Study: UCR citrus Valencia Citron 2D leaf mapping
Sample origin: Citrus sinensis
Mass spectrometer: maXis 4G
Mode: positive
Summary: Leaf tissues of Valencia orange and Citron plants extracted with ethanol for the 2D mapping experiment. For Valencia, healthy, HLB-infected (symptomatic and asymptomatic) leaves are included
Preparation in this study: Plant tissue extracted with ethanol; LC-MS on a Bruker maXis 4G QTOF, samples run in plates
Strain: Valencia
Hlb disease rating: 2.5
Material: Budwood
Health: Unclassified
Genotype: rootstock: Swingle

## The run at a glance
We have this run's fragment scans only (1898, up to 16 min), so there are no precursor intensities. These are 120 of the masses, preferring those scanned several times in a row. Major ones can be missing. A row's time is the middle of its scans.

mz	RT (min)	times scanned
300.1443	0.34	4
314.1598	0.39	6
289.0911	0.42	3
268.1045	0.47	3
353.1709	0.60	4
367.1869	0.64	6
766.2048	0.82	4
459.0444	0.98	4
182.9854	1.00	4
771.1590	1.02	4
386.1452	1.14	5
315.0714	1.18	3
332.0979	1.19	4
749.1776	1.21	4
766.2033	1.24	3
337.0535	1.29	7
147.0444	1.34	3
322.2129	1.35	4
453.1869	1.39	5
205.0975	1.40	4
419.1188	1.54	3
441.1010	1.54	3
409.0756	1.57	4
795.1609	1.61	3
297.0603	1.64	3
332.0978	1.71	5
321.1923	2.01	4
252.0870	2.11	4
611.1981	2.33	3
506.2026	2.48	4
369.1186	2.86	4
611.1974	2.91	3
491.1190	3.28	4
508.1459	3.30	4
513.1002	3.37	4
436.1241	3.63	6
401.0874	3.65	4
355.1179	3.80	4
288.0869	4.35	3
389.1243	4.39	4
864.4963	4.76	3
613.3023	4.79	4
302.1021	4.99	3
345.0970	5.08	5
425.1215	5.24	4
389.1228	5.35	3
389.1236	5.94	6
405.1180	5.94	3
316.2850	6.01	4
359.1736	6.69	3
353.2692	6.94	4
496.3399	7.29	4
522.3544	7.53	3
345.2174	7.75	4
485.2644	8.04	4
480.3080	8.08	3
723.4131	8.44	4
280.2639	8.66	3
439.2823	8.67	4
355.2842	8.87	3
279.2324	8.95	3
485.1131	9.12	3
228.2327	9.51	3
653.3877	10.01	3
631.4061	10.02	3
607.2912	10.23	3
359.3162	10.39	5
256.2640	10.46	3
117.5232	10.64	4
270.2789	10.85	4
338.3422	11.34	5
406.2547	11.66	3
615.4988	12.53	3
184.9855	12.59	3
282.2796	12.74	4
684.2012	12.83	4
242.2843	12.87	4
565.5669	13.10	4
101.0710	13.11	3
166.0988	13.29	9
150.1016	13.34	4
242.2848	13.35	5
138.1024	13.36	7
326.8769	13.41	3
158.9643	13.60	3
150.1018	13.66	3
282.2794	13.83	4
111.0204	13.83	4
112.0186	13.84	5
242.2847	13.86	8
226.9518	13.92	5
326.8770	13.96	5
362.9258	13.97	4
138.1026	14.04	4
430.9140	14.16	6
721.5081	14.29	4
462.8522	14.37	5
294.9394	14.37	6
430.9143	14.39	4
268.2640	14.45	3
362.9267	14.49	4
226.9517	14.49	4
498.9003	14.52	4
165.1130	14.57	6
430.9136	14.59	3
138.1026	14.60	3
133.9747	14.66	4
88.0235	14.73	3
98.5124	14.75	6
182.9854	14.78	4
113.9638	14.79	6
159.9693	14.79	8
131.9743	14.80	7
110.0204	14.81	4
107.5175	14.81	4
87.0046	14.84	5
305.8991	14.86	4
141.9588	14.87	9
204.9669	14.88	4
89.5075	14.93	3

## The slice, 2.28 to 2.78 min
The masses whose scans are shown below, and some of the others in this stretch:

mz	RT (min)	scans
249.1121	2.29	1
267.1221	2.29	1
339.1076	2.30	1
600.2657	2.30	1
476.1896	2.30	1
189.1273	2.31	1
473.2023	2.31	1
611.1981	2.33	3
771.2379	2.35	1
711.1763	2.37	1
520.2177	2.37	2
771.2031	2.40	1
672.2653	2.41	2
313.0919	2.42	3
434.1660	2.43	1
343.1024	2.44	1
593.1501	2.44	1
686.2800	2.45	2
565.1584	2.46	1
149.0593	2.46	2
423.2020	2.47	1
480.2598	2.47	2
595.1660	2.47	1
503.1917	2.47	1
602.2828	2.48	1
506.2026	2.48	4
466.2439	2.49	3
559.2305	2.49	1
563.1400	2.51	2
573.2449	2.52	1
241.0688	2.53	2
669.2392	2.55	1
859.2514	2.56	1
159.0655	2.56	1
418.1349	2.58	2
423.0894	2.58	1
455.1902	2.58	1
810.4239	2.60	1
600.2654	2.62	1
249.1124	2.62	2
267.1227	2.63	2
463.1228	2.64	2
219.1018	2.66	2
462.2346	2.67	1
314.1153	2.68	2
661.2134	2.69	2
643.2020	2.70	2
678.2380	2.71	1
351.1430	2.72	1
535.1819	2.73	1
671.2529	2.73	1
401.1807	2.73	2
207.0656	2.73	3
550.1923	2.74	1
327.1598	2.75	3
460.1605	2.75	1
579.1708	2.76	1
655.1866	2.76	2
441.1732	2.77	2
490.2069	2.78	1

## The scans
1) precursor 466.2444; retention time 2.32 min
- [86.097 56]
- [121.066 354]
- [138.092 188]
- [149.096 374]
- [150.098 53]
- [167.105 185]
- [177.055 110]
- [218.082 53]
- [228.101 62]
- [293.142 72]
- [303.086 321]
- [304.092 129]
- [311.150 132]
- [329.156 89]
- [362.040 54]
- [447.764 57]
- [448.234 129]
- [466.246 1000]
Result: Losses from the precursor: H2O to 448.234. Ion C24H36NO8+, likely [M+H]+ of C24H35NO8; structure open. This scan alone may not settle the call.

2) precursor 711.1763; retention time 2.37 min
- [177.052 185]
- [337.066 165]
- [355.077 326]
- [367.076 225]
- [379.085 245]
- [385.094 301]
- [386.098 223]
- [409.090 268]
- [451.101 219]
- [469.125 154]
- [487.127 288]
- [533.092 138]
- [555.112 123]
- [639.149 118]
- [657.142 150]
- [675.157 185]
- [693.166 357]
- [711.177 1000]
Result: Losses from the precursor: H2O to 693.166, 2 H2O to 675.157, 3 H2O to 657.142. Ion formula probably C31H35O19+.

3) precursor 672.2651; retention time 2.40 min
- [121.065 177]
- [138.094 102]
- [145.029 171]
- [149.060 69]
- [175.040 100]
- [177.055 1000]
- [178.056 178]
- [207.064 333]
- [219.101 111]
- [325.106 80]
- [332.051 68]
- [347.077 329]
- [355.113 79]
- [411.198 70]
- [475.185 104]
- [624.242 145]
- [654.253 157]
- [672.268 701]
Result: Losses from the precursor: H2O to 654.253. No confident formula. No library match.

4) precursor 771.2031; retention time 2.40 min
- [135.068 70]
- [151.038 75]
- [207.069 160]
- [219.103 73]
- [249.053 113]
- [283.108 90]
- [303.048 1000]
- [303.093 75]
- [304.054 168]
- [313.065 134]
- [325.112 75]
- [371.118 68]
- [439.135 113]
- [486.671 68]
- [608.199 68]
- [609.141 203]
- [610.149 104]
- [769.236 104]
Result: Ion C33H39O21+, likely [M+H]+ of C33H38O21; structure open. This scan alone may not settle the call.

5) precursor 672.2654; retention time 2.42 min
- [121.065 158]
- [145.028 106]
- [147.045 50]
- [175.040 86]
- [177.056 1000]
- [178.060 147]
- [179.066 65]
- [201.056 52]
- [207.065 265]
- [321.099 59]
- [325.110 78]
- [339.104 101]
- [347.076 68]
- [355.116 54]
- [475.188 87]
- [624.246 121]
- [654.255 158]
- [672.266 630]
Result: Losses from the precursor: H2O to 654.255. No confident formula. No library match.

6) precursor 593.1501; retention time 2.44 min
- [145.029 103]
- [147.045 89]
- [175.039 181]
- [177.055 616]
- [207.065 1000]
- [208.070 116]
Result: Assigned ions: 207.065 C11H11O4+, 177.055 C10H9O3+, 175.039 C10H7O3+. Ion C27H29O15+, likely [M+H]+ of C27H28O15; structure open.

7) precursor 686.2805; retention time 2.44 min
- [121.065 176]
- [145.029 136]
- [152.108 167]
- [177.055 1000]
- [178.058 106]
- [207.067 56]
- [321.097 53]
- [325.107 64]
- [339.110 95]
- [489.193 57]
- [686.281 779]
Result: Ion C35H44NO13+, likely [M+H]+ of C35H43NO13; structure open.

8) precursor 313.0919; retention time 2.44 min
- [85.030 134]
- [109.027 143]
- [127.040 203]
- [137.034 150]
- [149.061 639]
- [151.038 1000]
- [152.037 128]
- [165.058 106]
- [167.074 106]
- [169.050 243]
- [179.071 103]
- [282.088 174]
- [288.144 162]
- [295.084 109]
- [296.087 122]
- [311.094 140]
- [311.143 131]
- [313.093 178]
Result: Losses from the precursor: H2O to 295.084, C6H10O5 to 151.038. Ion formula probably C14H17O8+.

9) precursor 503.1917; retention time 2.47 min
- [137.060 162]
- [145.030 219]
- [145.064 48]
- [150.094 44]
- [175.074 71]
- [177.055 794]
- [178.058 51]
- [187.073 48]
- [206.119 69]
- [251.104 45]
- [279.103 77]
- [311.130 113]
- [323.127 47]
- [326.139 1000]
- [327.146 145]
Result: Ion formula probably C26H31O10+.

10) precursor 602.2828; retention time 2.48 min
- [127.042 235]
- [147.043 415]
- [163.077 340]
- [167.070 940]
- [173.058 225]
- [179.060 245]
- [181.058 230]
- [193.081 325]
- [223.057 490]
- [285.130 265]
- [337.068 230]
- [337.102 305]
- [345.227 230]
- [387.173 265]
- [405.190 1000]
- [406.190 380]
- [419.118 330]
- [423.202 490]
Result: Ion formula probably C28H44NO13+.

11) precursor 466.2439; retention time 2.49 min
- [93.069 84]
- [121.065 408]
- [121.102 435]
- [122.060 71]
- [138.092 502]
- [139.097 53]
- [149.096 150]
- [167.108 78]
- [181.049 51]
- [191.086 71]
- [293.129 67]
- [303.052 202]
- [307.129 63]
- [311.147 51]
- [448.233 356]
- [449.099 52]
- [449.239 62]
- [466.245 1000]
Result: Losses from the precursor: H2O to 448.233. Fragment formulas: 138.092 C8H12NO+, 121.102 C9H13+. Ion C24H36NO8+, likely [M+H]+ of C24H35NO8; structure open.

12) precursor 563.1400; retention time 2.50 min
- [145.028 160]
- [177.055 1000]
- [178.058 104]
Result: Ion formula probably C26H27O14+.
Candidates for C26H26O14 [M+H]+, with the chance of each:
  COc1cc(C=CC(=O)OC(C(=O)O)C(O)C(OC(=O)C=Cc2ccc(O)c(OC)c2)C(O)C(=O)O)ccc1O, p=26%
  COc1cc(C=CC(=O)OC(C(=O)O)C(O)C(O)C(OC(=O)C=Cc2ccc(O)c(OC)c2)C(=O)O)ccc1O (in silico), p=9%
  not listed, p=65%

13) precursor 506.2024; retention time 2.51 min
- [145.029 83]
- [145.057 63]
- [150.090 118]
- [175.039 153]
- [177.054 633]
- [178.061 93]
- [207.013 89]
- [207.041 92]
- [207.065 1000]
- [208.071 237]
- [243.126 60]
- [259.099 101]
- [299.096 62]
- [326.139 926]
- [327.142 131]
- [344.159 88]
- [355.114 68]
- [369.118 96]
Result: Losses from the precursor: C6H12O6 to 326.139. Ion formula probably C25H32NO10+. This scan alone may not settle the call.

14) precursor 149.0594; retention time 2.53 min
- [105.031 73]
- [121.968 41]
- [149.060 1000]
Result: Ion formula probably C9H9O2+. This scan alone may not settle the call.

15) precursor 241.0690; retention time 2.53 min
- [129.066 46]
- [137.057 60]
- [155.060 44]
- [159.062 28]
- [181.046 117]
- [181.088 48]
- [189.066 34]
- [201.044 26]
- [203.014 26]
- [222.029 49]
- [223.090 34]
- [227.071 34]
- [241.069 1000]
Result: Assigned ions: 181.046 C7H10NaO4+, 159.062 C5H12NaO4+, 137.057 C6H10NaO2+. Tentatively triacetin, CC(=O)OCC(COC(C)=O)OC(C)=O or a related isomer (C9H14O6, [M+Na]+).

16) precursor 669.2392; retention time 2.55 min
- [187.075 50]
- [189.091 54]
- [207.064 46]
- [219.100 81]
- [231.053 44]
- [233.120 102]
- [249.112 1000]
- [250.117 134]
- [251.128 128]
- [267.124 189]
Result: Ion C31H41O16+, likely [M+H]+ of C31H40O16; structure open.
Candidates for C31H40O16 [M+H]+, with the chance of each:
  COc1cc(C2c3c(cc(OC)c(O)c3OC)CC(CO)C2COC2OC(COC(=O)CC(=O)O)C(O)C(O)C2O)cc(OC)c1O (in silico), p=16%
  COc1cc(C2c3c(cc(OC)c(O)c3OC)CC(COC3OC(COC(=O)CC(=O)O)C(O)C(O)C3O)C2CO)cc(OC)c1O (in silico), p=4%
  not listed, p=80%

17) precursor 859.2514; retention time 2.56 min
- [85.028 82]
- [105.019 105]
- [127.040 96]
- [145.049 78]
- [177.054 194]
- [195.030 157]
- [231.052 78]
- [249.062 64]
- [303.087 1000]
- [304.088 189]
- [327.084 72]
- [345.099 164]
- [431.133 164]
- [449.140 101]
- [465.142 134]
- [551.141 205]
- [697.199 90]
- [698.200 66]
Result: Ion C37H47O23+, likely [M+H]+ of C37H46O23; structure open.

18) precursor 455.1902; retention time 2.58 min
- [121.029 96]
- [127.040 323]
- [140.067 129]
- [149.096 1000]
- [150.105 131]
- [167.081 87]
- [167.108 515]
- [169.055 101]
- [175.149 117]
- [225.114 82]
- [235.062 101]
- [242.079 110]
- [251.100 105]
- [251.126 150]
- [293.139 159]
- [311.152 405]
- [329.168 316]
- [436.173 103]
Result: Fragment formulas: 311.152 C16H23O6+, 167.108 C10H15O2+, 149.096 C10H13O+, 127.040 C6H7O3+. Ion formula C22H31O10+; adduct and structure open.

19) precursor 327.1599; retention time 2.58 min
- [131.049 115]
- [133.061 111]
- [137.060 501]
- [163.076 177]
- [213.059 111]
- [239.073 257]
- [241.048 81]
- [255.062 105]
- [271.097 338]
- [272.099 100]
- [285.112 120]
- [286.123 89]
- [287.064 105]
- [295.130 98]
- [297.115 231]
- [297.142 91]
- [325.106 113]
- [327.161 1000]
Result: Losses from the precursor: C3H6 to 285.112, C4H8 to 271.097. Ion formula C20H23O4+; adduct and structure open.

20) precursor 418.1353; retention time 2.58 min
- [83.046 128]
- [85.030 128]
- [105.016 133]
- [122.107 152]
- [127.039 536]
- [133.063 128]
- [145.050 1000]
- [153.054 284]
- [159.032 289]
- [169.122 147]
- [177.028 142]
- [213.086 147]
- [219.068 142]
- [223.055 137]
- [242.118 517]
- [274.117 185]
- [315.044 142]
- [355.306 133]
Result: Ion formula C17H24NO11+; adduct and structure open. This scan alone may not settle the call.

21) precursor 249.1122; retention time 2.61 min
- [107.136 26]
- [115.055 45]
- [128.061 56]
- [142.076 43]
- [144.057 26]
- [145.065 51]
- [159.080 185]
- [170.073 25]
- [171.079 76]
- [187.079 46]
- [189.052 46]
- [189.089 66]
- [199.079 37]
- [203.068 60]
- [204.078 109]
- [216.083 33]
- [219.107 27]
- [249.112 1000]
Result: Ion formula C14H17O4+; adduct and structure open. This scan alone may not settle the call.

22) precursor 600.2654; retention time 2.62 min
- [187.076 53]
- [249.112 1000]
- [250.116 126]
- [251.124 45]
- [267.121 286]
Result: Assigned ions: 267.121 C14H19O5+, 249.112 C14H17O4+. Neutral formula C28H38O13 ([M+NH4]+); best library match Lyoniresinol 9'-glucoside, SMILES COc1cc(C2c3c(cc(OC)c(O)c3OC)CC(CO)C2COC2OC(CO)C(O)C(O)C2O)cc(OC)c1O. The spectrum does not separate it from COc1cc(C2c3cc(OC)c(OC4OC(CO)C(O)C(O)C4O)c(OC)c3CC(CO)C2CO)cc(OC)c1O.

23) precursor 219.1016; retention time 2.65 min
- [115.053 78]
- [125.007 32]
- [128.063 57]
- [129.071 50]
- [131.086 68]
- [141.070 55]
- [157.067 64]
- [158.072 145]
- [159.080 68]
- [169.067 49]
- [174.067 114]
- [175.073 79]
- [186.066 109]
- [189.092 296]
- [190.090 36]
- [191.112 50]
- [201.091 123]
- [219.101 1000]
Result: Assigned ions: 201.091 C13H13O2+, 189.092 C12H13O2+. Ion formula C13H15O3+; adduct and structure open.

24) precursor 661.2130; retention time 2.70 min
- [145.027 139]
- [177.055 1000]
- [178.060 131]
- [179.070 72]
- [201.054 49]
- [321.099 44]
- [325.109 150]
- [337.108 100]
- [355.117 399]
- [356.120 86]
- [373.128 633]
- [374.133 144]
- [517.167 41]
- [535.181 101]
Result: Peaks explained: 535.181 C26H31O12+, 373.128 C20H21O7+, 355.117 C20H19O6+, 325.109 C19H17O5+, 177.055 C10H9O3+, 145.027 C9H5O2+. Ion formula C32H37O15+; adduct and structure open.

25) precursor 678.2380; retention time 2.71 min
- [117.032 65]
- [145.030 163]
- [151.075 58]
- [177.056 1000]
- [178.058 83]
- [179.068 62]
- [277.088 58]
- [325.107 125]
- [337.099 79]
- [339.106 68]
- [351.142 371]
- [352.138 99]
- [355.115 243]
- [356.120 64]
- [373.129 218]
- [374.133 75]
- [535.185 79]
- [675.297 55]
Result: Fragments: 355.115 C20H19O6+, 351.142 C18H23O7+, 177.056 C10H9O3+. Ion formula probably C32H40NO15+.

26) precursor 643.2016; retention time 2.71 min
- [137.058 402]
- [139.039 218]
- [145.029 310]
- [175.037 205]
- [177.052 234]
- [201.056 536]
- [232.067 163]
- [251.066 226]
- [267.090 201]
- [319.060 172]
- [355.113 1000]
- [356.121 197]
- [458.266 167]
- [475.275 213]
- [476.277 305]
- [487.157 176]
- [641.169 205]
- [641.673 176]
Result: Likely COc1cc(C2Oc3c(OC)cc(C=CC(=O)OCC4OC(OC(C)(C)C(=O)O)C(O)C(O)C4O)cc3C2CO)ccc1O or a close isomer (C30H36O14, [M+Na]+). This ion alone may not settle the call.

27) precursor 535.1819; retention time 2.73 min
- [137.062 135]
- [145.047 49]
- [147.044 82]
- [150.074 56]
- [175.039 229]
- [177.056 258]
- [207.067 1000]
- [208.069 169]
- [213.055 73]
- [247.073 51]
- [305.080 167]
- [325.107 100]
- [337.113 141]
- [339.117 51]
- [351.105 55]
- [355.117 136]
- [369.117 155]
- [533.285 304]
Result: Peaks explained: 369.117 C17H21O9+, 355.117 C20H19O6+, 337.113 C13H21O10+, 207.067 C11H11O4+, 177.056 C10H9O3+, 175.039 C10H7O3+. Ion formula C26H31O12+; adduct and structure open.
Candidates for C26H30O12 [M+H]+, with the chance of each:
  COC(=O)Cc1ccc(OC2OC(COC(=O)C=Cc3cc(OC)c(O)c(OC)c3)C(O)C(O)C2O)cc1, p=12%
  not listed, p=88%

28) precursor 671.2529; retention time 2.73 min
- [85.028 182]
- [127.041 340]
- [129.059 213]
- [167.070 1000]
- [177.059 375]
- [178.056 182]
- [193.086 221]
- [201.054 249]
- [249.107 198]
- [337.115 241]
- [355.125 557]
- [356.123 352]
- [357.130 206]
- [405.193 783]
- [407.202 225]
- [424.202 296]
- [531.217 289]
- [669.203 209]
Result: Ion formula probably C31H43O16+. This scan alone may not settle the call.

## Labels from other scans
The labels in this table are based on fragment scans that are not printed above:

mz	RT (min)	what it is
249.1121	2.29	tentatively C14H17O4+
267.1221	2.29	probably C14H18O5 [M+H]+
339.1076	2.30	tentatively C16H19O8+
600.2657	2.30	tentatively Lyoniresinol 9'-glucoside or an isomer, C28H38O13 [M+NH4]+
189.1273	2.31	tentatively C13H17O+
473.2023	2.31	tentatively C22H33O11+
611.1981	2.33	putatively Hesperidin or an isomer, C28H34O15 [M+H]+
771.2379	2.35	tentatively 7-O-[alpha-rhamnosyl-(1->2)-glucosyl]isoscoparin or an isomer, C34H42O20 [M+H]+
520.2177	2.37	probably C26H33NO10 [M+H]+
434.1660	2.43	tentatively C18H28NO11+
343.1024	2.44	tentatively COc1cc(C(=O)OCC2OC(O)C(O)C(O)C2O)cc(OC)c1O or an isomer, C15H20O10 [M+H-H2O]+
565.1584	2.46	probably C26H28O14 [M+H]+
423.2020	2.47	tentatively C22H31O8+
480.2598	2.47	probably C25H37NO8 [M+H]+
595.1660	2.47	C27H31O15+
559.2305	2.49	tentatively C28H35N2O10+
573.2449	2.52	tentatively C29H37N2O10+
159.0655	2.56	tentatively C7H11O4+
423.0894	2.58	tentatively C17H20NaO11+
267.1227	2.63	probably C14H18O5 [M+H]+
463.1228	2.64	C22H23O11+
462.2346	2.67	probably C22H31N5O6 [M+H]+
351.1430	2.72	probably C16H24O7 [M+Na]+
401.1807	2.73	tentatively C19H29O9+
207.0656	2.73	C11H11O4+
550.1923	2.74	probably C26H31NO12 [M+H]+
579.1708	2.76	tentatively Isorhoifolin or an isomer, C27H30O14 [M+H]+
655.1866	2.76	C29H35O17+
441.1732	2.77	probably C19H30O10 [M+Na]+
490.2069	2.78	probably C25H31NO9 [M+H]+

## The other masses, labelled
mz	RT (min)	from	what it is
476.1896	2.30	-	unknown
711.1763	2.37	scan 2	tentatively C31H35O19+
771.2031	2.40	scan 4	probably C33H38O21 [M+H]+
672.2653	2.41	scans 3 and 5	unknown
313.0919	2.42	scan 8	tentatively C14H17O8+
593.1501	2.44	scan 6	probably C27H28O15 [M+H]+
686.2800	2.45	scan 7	probably C35H43NO13 [M+H]+
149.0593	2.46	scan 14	tentatively C9H9O2+
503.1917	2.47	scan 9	tentatively C26H31O10+
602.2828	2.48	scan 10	tentatively C28H44NO13+
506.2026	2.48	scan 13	tentatively C25H32NO10+
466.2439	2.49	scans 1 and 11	probably C24H35NO8 [M+H]+
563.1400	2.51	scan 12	tentatively C26H27O14+
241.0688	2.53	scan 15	tentatively triacetin or an isomer, C9H14O6 [M+Na]+
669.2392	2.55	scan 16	probably C31H40O16 [M+H]+
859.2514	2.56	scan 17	probably C37H46O23 [M+H]+
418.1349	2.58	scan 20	probably C17H24NO11+
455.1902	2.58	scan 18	C22H31O10+
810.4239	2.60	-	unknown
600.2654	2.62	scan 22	putatively Lyoniresinol 9'-glucoside or an isomer, C28H38O13 [M+NH4]+
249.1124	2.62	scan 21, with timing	probably [M+H-H2O]+ of the molecule that gives 267.1227 (C14H18O5)
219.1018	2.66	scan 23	C13H15O3+
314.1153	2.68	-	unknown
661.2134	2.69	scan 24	C32H37O15+
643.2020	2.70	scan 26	likely COc1cc(C2Oc3c(OC)cc(C=CC(=O)OCC4OC(OC(C)(C)C(=O)O)C(O)C(O)C4O)cc3C2CO)ccc1O or an isomer, C30H36O14 [M+Na]+
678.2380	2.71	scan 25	tentatively C32H40NO15+
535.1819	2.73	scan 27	C26H31O12+
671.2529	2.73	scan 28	tentatively C31H43O16+
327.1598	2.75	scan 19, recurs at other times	probably C20H23O4+ (perhaps background, or a peak's tail)
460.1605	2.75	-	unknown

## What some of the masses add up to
- At 2.63 min, 2 masses probably come from one molecule, C14H18O5: 267.1227 [M+H]+ and 249.1124 [M+H-H2O]+.